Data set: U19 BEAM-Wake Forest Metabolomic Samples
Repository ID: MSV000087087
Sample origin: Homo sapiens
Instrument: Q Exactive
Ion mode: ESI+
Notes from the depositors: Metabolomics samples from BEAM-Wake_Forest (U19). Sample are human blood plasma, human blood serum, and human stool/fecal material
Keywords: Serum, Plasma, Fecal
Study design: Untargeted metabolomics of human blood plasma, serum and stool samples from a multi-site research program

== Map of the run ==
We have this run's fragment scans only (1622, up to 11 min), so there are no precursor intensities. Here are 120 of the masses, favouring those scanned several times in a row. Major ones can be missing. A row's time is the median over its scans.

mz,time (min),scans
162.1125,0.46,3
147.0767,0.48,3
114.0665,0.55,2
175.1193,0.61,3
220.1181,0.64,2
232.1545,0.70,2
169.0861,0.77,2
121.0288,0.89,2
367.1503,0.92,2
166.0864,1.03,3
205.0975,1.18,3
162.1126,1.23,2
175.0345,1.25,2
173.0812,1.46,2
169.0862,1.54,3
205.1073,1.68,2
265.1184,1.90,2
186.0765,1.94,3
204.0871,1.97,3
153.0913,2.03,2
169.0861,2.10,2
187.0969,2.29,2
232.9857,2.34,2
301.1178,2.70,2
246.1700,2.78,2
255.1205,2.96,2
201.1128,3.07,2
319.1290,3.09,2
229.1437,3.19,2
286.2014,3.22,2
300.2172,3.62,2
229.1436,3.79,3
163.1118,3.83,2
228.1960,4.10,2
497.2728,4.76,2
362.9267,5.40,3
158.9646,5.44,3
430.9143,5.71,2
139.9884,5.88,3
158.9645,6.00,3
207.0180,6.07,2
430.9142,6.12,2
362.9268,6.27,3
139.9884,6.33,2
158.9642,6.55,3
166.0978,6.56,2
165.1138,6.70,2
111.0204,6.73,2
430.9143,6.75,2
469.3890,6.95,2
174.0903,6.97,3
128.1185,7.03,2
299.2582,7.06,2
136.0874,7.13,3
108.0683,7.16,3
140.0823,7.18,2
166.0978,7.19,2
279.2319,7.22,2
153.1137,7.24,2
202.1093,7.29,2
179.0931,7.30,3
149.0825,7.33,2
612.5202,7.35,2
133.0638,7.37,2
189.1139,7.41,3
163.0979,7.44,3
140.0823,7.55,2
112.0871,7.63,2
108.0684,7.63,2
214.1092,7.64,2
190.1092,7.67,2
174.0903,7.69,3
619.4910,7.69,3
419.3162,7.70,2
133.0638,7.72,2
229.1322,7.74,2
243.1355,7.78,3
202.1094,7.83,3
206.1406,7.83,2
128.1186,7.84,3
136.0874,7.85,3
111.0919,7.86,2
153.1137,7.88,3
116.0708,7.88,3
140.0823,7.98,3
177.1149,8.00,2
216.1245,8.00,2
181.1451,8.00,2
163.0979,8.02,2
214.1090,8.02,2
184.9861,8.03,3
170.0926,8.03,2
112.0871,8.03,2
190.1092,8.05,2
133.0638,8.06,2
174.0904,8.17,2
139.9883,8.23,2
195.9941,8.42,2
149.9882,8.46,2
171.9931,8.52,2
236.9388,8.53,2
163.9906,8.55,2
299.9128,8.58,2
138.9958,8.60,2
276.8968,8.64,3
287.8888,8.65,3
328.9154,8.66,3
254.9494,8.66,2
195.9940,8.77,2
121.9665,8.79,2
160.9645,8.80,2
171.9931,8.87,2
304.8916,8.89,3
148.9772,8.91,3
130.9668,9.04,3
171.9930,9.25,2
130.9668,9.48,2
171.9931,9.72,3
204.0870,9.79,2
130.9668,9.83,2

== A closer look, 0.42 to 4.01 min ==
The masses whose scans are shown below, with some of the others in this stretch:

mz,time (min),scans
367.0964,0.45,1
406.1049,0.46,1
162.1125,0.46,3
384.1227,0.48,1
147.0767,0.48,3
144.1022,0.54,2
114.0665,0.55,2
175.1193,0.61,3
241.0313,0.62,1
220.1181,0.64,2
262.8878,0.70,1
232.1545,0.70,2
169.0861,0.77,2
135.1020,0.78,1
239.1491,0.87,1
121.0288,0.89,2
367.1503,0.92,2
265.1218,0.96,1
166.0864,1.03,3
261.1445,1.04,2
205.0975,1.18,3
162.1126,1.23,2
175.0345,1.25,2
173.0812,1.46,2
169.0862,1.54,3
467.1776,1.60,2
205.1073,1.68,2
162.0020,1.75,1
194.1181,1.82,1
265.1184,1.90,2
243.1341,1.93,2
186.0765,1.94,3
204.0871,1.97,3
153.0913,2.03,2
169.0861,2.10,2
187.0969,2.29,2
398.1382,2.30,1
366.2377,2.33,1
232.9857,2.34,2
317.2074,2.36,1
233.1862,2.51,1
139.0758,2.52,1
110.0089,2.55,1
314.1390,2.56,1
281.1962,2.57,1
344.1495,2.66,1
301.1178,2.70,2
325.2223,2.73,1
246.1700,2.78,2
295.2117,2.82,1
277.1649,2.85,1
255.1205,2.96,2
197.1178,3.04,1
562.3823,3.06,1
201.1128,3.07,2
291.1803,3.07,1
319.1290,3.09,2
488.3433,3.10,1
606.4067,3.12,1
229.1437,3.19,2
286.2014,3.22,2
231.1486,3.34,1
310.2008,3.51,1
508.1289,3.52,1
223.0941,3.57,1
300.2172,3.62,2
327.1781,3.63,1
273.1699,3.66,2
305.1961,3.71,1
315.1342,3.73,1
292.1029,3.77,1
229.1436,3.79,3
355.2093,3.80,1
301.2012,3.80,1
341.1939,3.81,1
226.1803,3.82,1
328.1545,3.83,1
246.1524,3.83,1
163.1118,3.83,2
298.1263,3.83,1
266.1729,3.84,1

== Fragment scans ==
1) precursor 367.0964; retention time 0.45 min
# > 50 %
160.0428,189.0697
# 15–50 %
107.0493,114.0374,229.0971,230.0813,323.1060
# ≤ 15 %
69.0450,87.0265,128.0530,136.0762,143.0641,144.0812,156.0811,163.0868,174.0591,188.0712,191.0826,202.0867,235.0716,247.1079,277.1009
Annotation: C16H19N2O6S+; most likely C16H18N2O6S as [M+H]+. No structure assigned.
Annotated peaks:
  69.0450: C3H5N2+
  87.0265: C4H7S+
  107.0493: C7H7O+
  114.0374: C5H8NS+
  128.0530: C6H10NS+
  136.0762: C8H10NO+
  143.0641: C6H11N2S+
  144.0812: C10H10N+
  156.0811: C11H10N+
  160.0428: C6H10NO2S+
  163.0868: C9H11N2O+
  174.0591: C7H12NO2S+
  188.0712: C11H10NO2+
  191.0826: C10H11N2O2+
  202.0867: C12H12NO2+
  229.0971: C13H13N2O2+
  230.0813: C13H12NO3+
  235.0716: C11H11N2O4+
  247.1079: C13H15N2O3+
  277.1009: C14H17N2O2S+
  323.1060: C15H19N2O4S+

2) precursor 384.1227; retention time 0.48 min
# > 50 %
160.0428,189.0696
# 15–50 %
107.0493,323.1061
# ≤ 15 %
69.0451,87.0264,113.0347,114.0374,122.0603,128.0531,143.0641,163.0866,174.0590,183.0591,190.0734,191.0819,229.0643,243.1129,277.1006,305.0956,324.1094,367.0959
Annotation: Tentatively amoxicilloic acid, CC1(C)SC(C(NC(=O)C(N)c2ccc(O)cc2)C(=O)O)NC1C(=O)O or a related isomer (C16H21N3O6S, [M+H]+).
Annotated peaks:
  69.0451: C3H5N2+
  87.0264: C4H7S+
  107.0493: C7H7O+
  113.0347: C4H5N2O2+
  114.0374: C5H8NS+
  122.0603: C7H8NO+
  128.0531: C6H10NS+
  143.0641: C6H11N2S+
  160.0428: C6H10NO2S+
  163.0866: C9H11N2O+
  174.0590: C7H12NO2S+
  183.0591: C8H11N2OS+
  191.0819: C10H11N2O2+
  229.0643: C9H13N2O3S+
  243.1129: C14H15N2O2+
  277.1006: C14H17N2O2S+
  305.0956: C15H17N2O3S+
  323.1061: C15H19N2O4S+
  367.0959: C16H19N2O6S+

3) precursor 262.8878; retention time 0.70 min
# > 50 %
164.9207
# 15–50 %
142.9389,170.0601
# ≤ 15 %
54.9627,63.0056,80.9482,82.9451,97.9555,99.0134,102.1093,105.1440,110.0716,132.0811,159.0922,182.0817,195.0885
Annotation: Reads as inorganic or metal-containing ion.

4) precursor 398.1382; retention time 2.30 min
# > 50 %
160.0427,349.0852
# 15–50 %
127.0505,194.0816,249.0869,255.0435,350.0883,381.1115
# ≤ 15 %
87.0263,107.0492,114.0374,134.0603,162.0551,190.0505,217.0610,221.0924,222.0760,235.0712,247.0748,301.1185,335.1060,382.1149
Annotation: Ion formula C17H24N3O6S+; adduct and structure open.
Annotated peaks:
  87.0263: C4H7S+
  107.0492: C7H7O+
  114.0374: C5H8NS+
  127.0505: C5H7N2O2+
  134.0603: C8H8NO+
  160.0427: C6H10NO2S+
  162.0551: C9H8NO2+
  190.0505: C10H8NO3+
  194.0816: C10H12NO3+
  217.0610: C11H9N2O3+
  221.0924: C11H13N2O3+
  222.0760: C11H12NO4+
  235.0712: C11H11N2O4+
  247.0748: C9H15N2O4S+
  249.0869: C12H13N2O4+
  255.0435: C10H11N2O4S+
  301.1185: C16H17N2O4+
  335.1060: C16H19N2O4S+
  349.0852: C16H17N2O5S+
  381.1115: C17H21N2O6S+

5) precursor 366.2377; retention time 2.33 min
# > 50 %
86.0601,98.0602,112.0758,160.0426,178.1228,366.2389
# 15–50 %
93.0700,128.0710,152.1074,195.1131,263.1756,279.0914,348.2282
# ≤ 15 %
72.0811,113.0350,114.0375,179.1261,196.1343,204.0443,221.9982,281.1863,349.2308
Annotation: Tentative composition C19H32N3O4+.
Annotated peaks:
  72.0811: C4H10N+
  86.0601: C4H8NO+
  93.0700: C7H9+
  98.0602: C5H8NO+
  112.0758: C6H10NO+
  113.0350: C4H5N2O2+
  128.0710: C6H10NO2+
  152.1074: C9H14NO+
  178.1228: C11H16NO+
  195.1131: C10H15N2O2+
  196.1343: C11H18NO2+
  263.1756: C15H23N2O2+
  281.1863: C15H25N2O3+
  348.2282: C19H30N3O3+
  366.2389: C19H32N3O4+ (precursor)

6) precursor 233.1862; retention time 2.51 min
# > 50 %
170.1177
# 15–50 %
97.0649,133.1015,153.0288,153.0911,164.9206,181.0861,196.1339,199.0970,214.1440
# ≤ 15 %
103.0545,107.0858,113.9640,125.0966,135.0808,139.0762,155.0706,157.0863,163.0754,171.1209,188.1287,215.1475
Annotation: Ion formula C11H25N2O3+; adduct and structure open. This ion alone may not settle the call. Much of the strong signal is not assigned to this ion.

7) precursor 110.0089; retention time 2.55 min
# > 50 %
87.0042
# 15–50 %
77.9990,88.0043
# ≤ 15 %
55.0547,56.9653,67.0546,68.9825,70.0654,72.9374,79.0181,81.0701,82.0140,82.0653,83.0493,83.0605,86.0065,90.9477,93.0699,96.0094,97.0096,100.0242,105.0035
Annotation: Likely magnesium adduct ion: MgC3H4NO2+.

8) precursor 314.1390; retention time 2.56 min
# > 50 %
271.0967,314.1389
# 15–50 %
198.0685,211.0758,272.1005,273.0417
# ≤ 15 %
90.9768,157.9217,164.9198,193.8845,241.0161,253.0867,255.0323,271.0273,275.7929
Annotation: Tentative composition C18H20NO4+.
Annotated peaks:
  198.0685: C13H10O2+•
  211.0758: C14H11O2+
  253.0867: C16H13O3+
  271.0967: C16H15O4+
  314.1389: C18H20NO4+ (precursor)

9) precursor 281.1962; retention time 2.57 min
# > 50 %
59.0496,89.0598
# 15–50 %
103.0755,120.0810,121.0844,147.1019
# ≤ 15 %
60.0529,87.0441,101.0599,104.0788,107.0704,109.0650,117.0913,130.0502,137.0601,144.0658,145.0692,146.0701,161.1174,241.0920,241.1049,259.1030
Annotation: Ranked ion formulas (unconfirmed): C13H29O6+ 0.62. If right, neutral C13H28O6, [M+H]+. Under C13H29O6+: assigned ions: 147.1019 C7H15O3+, 137.0601 C8H9O2+, 117.0913 C6H13O2+, 103.0755 C5H11O2+, 101.0599 C5H9O2+, 89.0598 C4H9O2+, 59.0496 C3H7O+. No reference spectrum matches.

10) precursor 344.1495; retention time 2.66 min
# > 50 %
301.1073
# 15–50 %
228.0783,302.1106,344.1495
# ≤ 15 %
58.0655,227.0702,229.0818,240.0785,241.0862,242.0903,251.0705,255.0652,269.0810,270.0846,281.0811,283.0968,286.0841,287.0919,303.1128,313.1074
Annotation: Ion formula C19H22NO5+; adduct and structure open.
Annotated peaks:
  228.0783: C14H12O3+•
  241.0862: C15H13O3+
  269.0810: C16H13O4+
  301.1073: C17H17O5+
  344.1495: C19H22NO5+ (precursor)

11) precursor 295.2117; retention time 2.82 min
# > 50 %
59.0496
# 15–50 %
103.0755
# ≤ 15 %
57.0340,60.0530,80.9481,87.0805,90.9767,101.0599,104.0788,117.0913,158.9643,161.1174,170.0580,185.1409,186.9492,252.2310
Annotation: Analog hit: PPG (5) | CC(O)COC(C)COC(C)COC(C)COC(C)CO | [M+H]+ | delta -14.0157 | -CH2. Ion C14H31O6+, neutral C14H30O6. Likely change: one CH2 fewer (demethylated form or lower homolog). The formula is firmer than the structure.
Annotated peaks:
  57.0340: C3H5O+
  59.0496: C3H7O+
  101.0599: C5H9O2+
  103.0755: C5H11O2+
  117.0913: C6H13O2+
  161.1174: C8H17O3+

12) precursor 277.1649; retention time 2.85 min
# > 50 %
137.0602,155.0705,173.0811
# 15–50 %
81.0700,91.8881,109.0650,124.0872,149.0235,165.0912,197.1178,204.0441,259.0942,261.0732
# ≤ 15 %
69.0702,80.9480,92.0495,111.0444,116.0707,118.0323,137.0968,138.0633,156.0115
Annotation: Ion formula C13H25O6+; adduct and structure open. This ion alone may not settle the call.
Annotated peaks:
  69.0702: C5H9+
  81.0700: C6H9+
  109.0650: C7H9O+
  111.0444: C6H7O2+
  137.0602: C8H9O2+
  137.0968: C9H13O+
  165.0912: C10H13O2+
  173.0811: C8H13O4+
  197.1178: C11H17O3+

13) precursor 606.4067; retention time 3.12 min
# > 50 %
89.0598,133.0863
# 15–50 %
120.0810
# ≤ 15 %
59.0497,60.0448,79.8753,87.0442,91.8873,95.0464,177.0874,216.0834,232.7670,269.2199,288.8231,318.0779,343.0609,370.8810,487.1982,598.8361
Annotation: C27H60NO13+; most likely C27H56O13 as [M+NH4]+. No structure assigned.
Annotated peaks:
  59.0497: C3H7O+
  87.0442: C4H7O2+
  89.0598: C4H9O2+
  133.0863: C6H13O3+

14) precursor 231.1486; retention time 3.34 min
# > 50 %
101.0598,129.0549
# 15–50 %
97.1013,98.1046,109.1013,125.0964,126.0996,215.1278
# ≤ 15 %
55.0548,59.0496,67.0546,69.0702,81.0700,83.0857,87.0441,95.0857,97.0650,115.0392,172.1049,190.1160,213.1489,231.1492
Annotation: Small ions: 125.0964 C8H13O+, 109.1013 C8H13+, 97.1013 C7H13+, 97.0650 C6H9O+, 95.0857 C7H11+, 83.0857 C6H11+, 81.0700 C6H9+, 69.0702 C5H9+, 67.0546 C5H7+, 59.0496 C3H7O+, 55.0548 C4H7+. No formula scored well. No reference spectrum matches.

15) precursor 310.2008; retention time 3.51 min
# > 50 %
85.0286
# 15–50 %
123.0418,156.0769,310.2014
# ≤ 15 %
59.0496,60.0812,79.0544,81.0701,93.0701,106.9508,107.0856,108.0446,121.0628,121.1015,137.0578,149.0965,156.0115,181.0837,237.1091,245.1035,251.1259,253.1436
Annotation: Ion formula C17H28NO4+; adduct and structure open.
Annotated peaks:
  59.0496: C3H7O+
  60.0812: C3H10N+
  85.0286: C4H5O2+
  93.0701: C7H9+
  108.0446: C6H6NO+
  121.1015: C9H13+
  149.0965: C10H13O+
  310.2014: C17H28NO4+ (precursor)

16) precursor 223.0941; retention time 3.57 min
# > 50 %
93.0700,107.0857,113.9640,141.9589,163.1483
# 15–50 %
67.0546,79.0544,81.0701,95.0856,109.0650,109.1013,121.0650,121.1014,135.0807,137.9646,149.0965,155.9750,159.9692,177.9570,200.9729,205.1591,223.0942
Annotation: Ion formula C10H16NaO4+; adduct and structure open. This ion alone may not settle the call.
Annotated peaks:
  67.0546: C5H7+
  79.0544: C6H7+
  81.0701: C6H9+
  93.0700: C7H9+
  95.0856: C7H11+
  107.0857: C8H11+
  109.0650: C7H9O+
  109.1013: C8H13+
  121.0650: C8H9O+
  121.1014: C9H13+
  135.0807: C9H11O+
  149.0965: C10H13O+
  223.0942: C10H16NaO4+ (precursor)

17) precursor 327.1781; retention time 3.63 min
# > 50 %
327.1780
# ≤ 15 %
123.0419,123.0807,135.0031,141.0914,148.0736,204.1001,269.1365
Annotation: C15H28NaO6+; most likely C15H28O6 as [M+Na]+. No structure assigned. This ion alone may not settle the call.
Annotated peaks:
  123.0419: C5H8NaO2+
  123.0807: C8H11O+
  141.0914: C8H13O2+
  269.1365: C12H22NaO5+
  327.1780: C15H28NaO6+ (precursor)

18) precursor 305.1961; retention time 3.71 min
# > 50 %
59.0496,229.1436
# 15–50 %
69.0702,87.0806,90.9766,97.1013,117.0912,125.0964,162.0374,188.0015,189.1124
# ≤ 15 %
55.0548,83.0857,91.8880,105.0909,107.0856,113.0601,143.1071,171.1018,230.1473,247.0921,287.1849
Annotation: C15H29O6+; most likely C15H28O6 as [M+H]+. No structure assigned.
Annotated peaks:
  55.0548: C4H7+
  59.0496: C3H7O+
  69.0702: C5H9+
  83.0857: C6H11+
  87.0806: C5H11O+
  97.1013: C7H13+
  105.0909: C5H13O2+
  107.0856: C8H11+
  113.0601: C6H9O2+
  117.0912: C6H13O2+
  125.0964: C8H13O+
  143.1071: C8H15O2+
  171.1018: C9H15O3+
  189.1124: C9H17O4+
  229.1436: C12H21O4+
  287.1849: C15H27O5+
Possible structures for C15H28O6 [M+H]+ (probability):
  9-[2-(2-hydroxypropoxy)propoxy]-9-oxononanoic acid, CC(O)COC(C)COC(=O)CCCCCCCC(=O)O (5%)
  bis(3-hydroxypropyl) nonanedioate, O=C(CCCCCCCC(=O)OCCCO)OCCCO (4%)
  bis(2-hydroxypropyl) nonanedioate, CC(O)COC(=O)CCCCCCCC(=O)OCC(C)O (3%)
  none of these (88%)

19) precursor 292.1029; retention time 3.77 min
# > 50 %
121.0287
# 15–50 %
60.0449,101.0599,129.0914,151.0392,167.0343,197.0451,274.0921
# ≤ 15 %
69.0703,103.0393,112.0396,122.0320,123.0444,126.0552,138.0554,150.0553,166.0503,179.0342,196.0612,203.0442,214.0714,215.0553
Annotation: Ion formula C11H18NO8+; adduct and structure open.
Annotated peaks:
  60.0449: C2H6NO+
  69.0703: C5H9+
  101.0599: C5H9O2+
  103.0393: C4H7O3+
  112.0396: C5H6NO2+
  121.0287: C7H5O2+
  123.0444: C7H7O2+
  126.0552: C6H8NO2+
  129.0914: C7H13O2+
  138.0554: C7H8NO2+
  150.0553: C8H8NO2+
  151.0392: C8H7O3+
  166.0503: C8H8NO3+
  167.0343: C8H7O4+
  179.0342: C9H7O4+
  196.0612: C9H10NO4+
  197.0451: C9H9O5+
  214.0714: C9H12NO5+
  215.0553: C9H11O6+
  274.0921: C11H16NO7+

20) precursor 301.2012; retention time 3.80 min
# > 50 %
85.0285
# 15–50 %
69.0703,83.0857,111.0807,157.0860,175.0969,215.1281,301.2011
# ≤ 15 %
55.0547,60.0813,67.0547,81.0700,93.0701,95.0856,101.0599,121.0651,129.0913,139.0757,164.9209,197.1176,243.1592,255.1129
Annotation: Tentative composition C16H29O5+. A better scan would help confirm this.
Annotated peaks:
  55.0547: C4H7+
  67.0547: C5H7+
  69.0703: C5H9+
  81.0700: C6H9+
  83.0857: C6H11+
  85.0285: C4H5O2+
  93.0701: C7H9+
  95.0856: C7H11+
  101.0599: C5H9O2+
  111.0807: C7H11O+
  129.0913: C7H13O2+
  139.0757: C8H11O2+
  157.0860: C8H13O3+
  175.0969: C8H15O4+
  197.1176: C11H17O3+
  215.1281: C11H19O4+
  243.1592: C13H23O4+
  301.2011: C16H29O5+ (precursor)

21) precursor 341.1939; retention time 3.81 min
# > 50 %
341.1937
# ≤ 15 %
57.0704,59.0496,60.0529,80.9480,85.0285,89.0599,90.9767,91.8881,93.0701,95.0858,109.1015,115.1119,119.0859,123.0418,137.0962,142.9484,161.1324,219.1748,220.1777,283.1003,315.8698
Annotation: C16H30NaO6+; most likely C16H30O6 as [M+Na]+. No structure assigned.
Annotated peaks:
  57.0704: C4H9+
  59.0496: C3H7O+
  85.0285: C4H5O2+
  89.0599: C4H9O2+
  93.0701: C7H9+
  95.0858: C7H11+
  109.1015: C8H13+
  115.1119: C7H15O+
  119.0859: C9H11+
  123.0418: C5H8NaO2+
  137.0962: C9H13O+
  161.1324: C12H17+
  219.1748: C15H23O+
  341.1937: C16H30NaO6+ (precursor)

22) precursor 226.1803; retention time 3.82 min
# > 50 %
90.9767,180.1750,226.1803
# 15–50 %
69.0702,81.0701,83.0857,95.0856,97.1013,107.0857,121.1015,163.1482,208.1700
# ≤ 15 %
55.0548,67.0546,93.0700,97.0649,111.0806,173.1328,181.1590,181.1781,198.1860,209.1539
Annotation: Tentative composition C13H24NO2+.
Annotated peaks:
  55.0548: C4H7+
  67.0546: C5H7+
  69.0702: C5H9+
  81.0701: C6H9+
  83.0857: C6H11+
  93.0700: C7H9+
  95.0856: C7H11+
  97.0649: C6H9O+
  97.1013: C7H13+
  107.0857: C8H11+
  111.0806: C7H11O+
  121.1015: C9H13+
  163.1482: C12H19+
  173.1328: C13H17+
  180.1750: C12H22N+
  181.1590: C12H21O+
  198.1860: C12H24NO+
  208.1700: C13H22NO+
  209.1539: C13H21O2+
  226.1803: C13H24NO2+ (precursor)

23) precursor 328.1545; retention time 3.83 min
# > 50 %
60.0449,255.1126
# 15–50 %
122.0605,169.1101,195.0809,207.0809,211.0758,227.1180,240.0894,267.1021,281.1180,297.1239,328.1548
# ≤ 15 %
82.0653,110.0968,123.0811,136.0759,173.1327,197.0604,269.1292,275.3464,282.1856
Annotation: C19H22NO4+; most likely C19H21NO4 as [M+H]+. No structure assigned.
Annotated peaks:
  60.0449: C2H6NO+
  82.0653: C5H8N+
  110.0968: C7H12N+
  122.0605: C7H8NO+
  123.0811: C8H11O+
  136.0759: C8H10NO+
  173.1327: C13H17+
  195.0809: C14H11O+
  197.0604: C13H9O2+
  207.0809: C15H11O+
  211.0758: C14H11O2+
  267.1021: C17H15O3+
  281.1180: C18H17O3+
  328.1548: C19H22NO4+ (precursor)
Possible structures for C19H21NO4 [M+H]+ (probability):
  6-Monoacetylmorphine, CC(=O)OC1C=CC2C3Cc4ccc(O)c5c4C2(CCN3C)C1O5 (47%)
  3-Monoacetylmorphine, CC(=O)Oc1ccc2c3c1OC1C(O)C=CC4C(C2)N(C)CCC341 (13%)
  CC(=O)C1(O)C=CC2C3Cc4ccc(O)c5c4C2(CCN3C)C1O5 (4%)
  none of these (36%)

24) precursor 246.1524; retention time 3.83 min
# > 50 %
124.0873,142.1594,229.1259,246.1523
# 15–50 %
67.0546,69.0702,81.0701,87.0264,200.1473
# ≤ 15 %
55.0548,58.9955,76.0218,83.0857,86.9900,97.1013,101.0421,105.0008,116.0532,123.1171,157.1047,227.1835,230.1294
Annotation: Ion formula C12H24NO2S+; adduct and structure open.
Annotated peaks:
  55.0548: C4H7+
  58.9955: C2H3S+
  67.0546: C5H7+
  69.0702: C5H9+
  76.0218: C2H6NS+
  81.0701: C6H9+
  83.0857: C6H11+
  86.9900: C3H3OS+
  87.0264: C4H7S+
  97.1013: C7H13+
  101.0421: C5H9S+
  105.0008: C3H5O2S+
  116.0532: C5H10NS+
  123.1171: C9H15+
  142.1594: C9H20N+
  157.1047: C9H17S+
  200.1473: C11H22NS+
  229.1259: C12H21O2S+
  246.1523: C12H24NO2S+ (precursor)

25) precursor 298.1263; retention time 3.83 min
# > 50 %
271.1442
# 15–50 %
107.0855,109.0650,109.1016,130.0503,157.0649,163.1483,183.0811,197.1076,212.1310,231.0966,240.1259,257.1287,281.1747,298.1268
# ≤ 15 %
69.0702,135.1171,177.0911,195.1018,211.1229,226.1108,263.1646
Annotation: Tentative composition C18H20NOS+. A better scan would help confirm this.

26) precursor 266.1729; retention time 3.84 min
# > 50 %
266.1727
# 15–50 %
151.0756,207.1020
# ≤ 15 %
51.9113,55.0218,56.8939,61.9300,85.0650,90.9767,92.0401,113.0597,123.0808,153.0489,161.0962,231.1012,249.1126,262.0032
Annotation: Ion formula C13H25NNaO3+; adduct and structure open. This ion alone may not settle the call.

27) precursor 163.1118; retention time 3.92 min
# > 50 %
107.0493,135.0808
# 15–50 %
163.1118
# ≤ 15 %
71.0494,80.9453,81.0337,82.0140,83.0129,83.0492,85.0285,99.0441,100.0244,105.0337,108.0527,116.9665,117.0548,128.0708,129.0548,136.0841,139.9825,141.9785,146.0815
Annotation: Ion formula C11H15O+; adduct and structure open. A better scan would help confirm this.
Annotated peaks:
  107.0493: C7H7O+
  135.0808: C9H11O+
  163.1118: C11H15O+ (precursor)

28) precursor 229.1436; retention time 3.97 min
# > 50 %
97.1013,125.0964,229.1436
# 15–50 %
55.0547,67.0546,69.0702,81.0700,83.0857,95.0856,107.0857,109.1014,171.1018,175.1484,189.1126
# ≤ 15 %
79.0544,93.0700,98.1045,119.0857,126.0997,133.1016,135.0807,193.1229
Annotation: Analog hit: MG 9:1;O2 | [M+H]+ | delta -34.0055 | -H2O2. So [M+H]+ of C12H20O4. The formula is firmer than the structure.
Annotated peaks:
  55.0547: C4H7+
  67.0546: C5H7+
  69.0702: C5H9+
  79.0544: C6H7+
  81.0700: C6H9+
  83.0857: C6H11+
  93.0700: C7H9+
  95.0856: C7H11+
  97.1013: C7H13+
  107.0857: C8H11+
  109.1014: C8H13+
  119.0857: C9H11+
  125.0964: C8H13O+
  135.0807: C9H11O+
  171.1018: C9H15O3+
  189.1126: C9H17O4+
  193.1229: C12H17O2+
  229.1436: C12H21O4+ (precursor)

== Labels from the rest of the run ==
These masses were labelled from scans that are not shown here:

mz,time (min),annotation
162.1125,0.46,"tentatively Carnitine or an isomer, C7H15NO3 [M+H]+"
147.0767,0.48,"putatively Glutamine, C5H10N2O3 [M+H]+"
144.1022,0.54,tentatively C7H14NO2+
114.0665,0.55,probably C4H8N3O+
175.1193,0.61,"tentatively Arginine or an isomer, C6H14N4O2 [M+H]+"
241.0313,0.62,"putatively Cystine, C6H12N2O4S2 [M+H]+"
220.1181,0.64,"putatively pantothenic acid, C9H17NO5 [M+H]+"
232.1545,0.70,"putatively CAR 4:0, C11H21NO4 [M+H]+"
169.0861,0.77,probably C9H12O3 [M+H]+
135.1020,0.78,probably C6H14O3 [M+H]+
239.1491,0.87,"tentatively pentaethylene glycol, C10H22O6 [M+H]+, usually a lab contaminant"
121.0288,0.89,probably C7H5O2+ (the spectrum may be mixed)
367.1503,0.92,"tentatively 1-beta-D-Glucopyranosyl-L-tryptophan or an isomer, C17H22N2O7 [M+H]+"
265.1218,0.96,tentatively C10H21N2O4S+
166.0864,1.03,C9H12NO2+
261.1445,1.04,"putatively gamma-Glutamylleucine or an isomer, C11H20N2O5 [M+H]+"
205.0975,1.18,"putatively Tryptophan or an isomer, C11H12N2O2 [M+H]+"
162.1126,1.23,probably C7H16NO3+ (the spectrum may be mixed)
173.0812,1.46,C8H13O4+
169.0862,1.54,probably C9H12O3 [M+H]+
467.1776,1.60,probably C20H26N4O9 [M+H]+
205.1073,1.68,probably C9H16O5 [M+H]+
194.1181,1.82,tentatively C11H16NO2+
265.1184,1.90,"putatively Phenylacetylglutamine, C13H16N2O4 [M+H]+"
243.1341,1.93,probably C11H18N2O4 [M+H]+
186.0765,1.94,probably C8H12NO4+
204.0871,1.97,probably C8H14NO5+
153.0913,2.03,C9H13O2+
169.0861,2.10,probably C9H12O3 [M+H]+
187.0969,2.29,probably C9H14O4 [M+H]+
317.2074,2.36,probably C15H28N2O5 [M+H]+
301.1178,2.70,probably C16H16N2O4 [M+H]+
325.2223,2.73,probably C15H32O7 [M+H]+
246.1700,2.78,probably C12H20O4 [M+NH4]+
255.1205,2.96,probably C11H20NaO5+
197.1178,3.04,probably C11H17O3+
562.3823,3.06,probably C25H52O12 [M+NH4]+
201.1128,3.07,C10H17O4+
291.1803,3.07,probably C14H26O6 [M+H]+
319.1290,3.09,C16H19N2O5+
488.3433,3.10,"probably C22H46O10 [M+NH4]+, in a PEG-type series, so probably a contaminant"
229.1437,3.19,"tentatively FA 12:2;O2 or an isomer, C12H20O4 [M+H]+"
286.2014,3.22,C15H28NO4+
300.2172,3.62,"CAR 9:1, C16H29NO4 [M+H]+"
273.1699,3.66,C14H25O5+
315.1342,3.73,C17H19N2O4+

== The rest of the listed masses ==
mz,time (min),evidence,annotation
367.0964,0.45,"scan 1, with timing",probably [M+H-NH3]+ of the molecule that gives 384.1227 (tentatively amoxicilloic acid or an isomer)
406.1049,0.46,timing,probably [M+Na]+ of the molecule that gives 384.1227 (tentatively amoxicilloic acid or an isomer)
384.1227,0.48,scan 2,"tentatively amoxicilloic acid or an isomer, C16H21N3O6S [M+H]+"
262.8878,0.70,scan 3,probably an inorganic or metal-containing ion
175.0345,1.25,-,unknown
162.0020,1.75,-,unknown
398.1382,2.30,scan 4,C17H24N3O6S+
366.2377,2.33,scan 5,tentatively C19H32N3O4+
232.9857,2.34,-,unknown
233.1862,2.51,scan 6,probably C11H25N2O3+ (the spectrum may be mixed)
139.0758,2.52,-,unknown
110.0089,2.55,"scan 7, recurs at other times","probably a magnesium adduct ion (perhaps background, or a peak's tail)"
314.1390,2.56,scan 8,tentatively C18H20NO4+
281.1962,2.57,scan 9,unknown
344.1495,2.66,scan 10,C19H22NO5+
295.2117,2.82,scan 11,probably C14H30O6 [M+H]+
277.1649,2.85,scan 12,probably C13H25O6+
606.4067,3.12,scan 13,probably C27H56O13 [M+NH4]+
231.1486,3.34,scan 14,unknown
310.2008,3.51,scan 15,C17H28NO4+
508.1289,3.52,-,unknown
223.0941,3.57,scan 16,probably C10H16NaO4+
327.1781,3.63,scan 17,probably C15H28O6 [M+Na]+
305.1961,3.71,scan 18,probably C15H28O6 [M+H]+
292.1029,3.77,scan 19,C11H18NO8+
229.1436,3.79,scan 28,probably C12H20O4 [M+H]+
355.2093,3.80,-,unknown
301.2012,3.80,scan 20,tentatively C16H29O5+
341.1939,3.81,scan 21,probably C16H30O6 [M+Na]+
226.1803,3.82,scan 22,tentatively C13H24NO2+
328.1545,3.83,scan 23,probably C19H21NO4 [M+H]+
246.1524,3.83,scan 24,C12H24NO2S+
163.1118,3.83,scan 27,probably C11H15O+
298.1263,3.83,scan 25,tentatively C18H20NOS+
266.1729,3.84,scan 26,probably C13H25NNaO3+

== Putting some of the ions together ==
- At 0.48 min, 3 masses probably come from one molecule, tentatively amoxicilloic acid or an isomer (C16H21N3O6S): 384.1227 [M+H]+, 406.1049 [M+Na]+ and 367.0964 [M+H-NH3]+.